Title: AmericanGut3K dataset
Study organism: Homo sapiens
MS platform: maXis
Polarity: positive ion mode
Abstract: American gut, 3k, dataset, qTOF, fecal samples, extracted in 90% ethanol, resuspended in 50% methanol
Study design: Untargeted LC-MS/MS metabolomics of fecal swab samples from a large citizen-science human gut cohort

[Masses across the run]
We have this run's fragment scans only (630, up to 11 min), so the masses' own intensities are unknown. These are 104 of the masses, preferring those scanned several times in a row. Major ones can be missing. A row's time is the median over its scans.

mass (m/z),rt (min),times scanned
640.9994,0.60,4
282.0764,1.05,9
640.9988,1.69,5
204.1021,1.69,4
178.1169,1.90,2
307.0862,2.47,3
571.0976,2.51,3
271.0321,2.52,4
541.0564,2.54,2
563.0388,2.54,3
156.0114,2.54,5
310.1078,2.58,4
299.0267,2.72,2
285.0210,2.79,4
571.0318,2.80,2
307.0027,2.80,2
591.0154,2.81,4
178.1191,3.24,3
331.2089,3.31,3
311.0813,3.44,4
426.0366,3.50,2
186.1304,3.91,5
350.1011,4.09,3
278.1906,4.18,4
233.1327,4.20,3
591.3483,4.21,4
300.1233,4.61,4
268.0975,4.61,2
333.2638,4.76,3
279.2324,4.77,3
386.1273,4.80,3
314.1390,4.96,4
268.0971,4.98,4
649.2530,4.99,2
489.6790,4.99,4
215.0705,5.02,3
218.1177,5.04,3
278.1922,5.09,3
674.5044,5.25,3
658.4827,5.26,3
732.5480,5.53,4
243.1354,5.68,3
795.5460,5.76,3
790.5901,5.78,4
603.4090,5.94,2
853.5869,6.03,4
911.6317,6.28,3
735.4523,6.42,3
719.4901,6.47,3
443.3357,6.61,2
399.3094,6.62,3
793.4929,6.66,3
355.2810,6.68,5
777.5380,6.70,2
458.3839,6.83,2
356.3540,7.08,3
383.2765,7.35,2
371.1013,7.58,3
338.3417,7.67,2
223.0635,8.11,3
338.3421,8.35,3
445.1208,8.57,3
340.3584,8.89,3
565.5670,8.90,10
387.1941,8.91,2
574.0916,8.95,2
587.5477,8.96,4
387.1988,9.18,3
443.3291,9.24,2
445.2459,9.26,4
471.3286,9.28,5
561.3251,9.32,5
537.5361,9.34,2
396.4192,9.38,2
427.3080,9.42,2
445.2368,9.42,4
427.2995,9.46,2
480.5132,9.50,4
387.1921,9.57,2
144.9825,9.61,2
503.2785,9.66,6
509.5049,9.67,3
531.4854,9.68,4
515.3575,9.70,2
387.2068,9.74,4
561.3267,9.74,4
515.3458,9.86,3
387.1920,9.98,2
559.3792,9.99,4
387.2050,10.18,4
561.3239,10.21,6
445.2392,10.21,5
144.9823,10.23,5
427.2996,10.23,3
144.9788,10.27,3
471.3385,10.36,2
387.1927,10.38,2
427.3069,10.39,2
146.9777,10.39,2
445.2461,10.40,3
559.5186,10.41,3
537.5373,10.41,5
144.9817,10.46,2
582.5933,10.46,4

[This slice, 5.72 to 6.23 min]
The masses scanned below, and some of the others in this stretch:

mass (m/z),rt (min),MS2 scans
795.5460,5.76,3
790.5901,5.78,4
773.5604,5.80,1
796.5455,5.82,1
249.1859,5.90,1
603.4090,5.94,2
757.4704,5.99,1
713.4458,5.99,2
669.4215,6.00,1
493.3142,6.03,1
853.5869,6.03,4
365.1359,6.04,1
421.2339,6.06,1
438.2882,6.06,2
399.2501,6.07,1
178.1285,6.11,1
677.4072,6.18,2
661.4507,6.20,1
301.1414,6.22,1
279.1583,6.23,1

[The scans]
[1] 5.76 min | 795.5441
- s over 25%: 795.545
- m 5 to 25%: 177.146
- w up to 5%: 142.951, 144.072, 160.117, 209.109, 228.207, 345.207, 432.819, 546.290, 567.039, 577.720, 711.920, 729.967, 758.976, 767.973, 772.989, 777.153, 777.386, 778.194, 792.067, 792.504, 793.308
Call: Best ion formula, uncertain: C39H80NaO14+. This ion alone may not settle the call.

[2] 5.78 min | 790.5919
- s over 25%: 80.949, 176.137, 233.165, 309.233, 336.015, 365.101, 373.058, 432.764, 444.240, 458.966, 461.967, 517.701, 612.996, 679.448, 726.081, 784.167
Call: Best ion formula, uncertain: C39H84NO14+. A better scan would help confirm this. Some main peaks are unassigned, so the spectrum may be mixed.

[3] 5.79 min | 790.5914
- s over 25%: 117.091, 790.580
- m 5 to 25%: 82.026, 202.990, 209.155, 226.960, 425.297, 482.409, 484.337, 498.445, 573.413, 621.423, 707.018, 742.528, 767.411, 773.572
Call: Best ion formula, uncertain: C39H84NO14+. A better scan would help confirm this.

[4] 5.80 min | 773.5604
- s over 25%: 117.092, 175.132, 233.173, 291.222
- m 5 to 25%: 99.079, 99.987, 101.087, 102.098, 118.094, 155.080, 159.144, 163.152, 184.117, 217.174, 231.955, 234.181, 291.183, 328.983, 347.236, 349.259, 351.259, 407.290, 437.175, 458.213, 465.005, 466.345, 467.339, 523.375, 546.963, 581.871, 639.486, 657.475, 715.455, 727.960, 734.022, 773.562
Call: Best ion formula, uncertain: C39H81O14+. (p = 0.63). Class: Organooxygen compounds.
Ranked candidates for C39H80O14 [M+H]+: CC(O)COC(C)COC(C)COC(C)COC(C)COC(C)COC(C)COC(C)COC(C)COC(C)COC(C)COC(C)COC(C)CO: 39%; not listed: 61%
Annotated peaks: 773.562 C39H81O14+ precursor; 657.475 C33H69O12+; 349.259 C18H37O6+; 347.236 C25H31O+; 233.173 C12H25O4+; 175.132 C9H19O3+; 117.092 C6H13O2+

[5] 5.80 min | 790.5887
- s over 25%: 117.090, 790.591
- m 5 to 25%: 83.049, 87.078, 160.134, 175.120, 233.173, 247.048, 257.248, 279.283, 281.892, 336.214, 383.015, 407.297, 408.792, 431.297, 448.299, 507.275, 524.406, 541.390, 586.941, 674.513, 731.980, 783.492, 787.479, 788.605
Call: Best ion formula, uncertain: C39H84NO14+. A better scan would help confirm this.

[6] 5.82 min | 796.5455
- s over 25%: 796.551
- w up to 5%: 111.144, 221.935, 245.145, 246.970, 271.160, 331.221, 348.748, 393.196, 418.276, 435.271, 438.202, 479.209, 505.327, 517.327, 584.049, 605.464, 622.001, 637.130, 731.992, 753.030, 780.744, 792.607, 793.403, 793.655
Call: Best ion formula, uncertain: C42H80NNaO9P+. This ion alone may not settle the call.

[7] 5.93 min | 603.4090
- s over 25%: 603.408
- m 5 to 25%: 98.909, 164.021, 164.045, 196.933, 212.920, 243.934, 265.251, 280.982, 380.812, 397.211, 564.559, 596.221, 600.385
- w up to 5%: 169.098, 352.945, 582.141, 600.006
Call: The ion is C30H60NaO10+. This ion alone may not settle the call.

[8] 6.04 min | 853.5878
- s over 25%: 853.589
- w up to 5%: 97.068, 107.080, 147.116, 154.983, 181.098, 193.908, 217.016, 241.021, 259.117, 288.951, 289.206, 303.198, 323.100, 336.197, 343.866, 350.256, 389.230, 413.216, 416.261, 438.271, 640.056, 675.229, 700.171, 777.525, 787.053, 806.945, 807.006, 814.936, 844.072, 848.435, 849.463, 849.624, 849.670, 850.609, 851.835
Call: Best ion formula, uncertain: C42H86NaO15+. This ion alone may not settle the call.

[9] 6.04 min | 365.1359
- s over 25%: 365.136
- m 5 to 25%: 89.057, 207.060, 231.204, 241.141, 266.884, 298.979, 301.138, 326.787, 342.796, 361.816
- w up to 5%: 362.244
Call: Best ion formula, uncertain: C20H22NaO5+. This ion alone may not settle the call.

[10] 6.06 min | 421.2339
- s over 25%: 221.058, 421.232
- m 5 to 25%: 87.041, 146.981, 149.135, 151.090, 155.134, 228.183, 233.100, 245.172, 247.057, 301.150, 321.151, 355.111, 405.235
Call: Best ion formula, uncertain: C18H39NaO7P+.

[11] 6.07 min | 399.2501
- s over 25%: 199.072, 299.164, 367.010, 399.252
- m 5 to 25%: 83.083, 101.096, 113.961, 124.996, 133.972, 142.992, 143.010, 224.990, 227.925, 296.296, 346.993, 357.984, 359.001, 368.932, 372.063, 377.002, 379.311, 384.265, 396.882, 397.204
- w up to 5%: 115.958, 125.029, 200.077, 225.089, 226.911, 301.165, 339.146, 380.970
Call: Tentatively Tri(butoxyethyl)phosphate, CCCCOCCOP(=O)(OCCOCCCC)OCCOCCCC (C18H39O7P, [M+H]+).

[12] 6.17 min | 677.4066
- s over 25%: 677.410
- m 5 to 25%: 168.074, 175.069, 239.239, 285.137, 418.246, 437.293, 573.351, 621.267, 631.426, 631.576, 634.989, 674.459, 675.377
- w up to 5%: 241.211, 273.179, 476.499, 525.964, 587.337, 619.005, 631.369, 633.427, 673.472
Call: Best ion formula, uncertain: C34H61O13+. A better scan would help confirm this.

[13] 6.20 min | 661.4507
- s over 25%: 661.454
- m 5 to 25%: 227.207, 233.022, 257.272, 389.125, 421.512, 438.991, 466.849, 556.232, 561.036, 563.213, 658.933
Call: Best ion formula, uncertain: C35H65O11+. A better scan would help confirm this.

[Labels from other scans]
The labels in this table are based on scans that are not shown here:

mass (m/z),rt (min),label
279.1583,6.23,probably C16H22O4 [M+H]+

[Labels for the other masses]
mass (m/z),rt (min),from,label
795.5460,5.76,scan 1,tentatively C39H80NaO14+
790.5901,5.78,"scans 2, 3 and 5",tentatively C39H84NO14+ (the spectrum may be mixed)
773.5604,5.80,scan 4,tentatively C39H81O14+
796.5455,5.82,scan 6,tentatively C42H80NNaO9P+
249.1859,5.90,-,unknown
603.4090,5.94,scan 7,probably C30H60NaO10+
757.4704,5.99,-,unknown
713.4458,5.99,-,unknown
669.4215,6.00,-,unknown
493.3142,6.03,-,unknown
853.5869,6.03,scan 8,tentatively C42H86NaO15+
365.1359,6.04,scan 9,tentatively C20H22NaO5+
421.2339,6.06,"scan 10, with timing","probably [M+Na]+ of the molecule that gives 399.2501 (tentatively Tri(butoxyethyl)phosphate), usually a lab contaminant"
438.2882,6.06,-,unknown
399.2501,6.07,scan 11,"tentatively Tri(butoxyethyl)phosphate, C18H39O7P [M+H]+, usually a lab contaminant"
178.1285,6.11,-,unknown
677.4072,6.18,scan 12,tentatively C34H61O13+
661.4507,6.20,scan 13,tentatively C35H65O11+
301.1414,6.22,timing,probably [M+Na]+ of the molecule that gives 279.1583 (C16H22O4)

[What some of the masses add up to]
- At 6.07 min, 2 masses probably come from one molecule, tentatively Tri(butoxyethyl)phosphate (C18H39O7P), usually a lab contaminant: 399.2501 [M+H]+ and 421.2339 [M+Na]+.
- At 6.23 min, 2 masses probably come from one molecule, C16H22O4: 279.1583 [M+H]+ and 301.1414 [M+Na]+.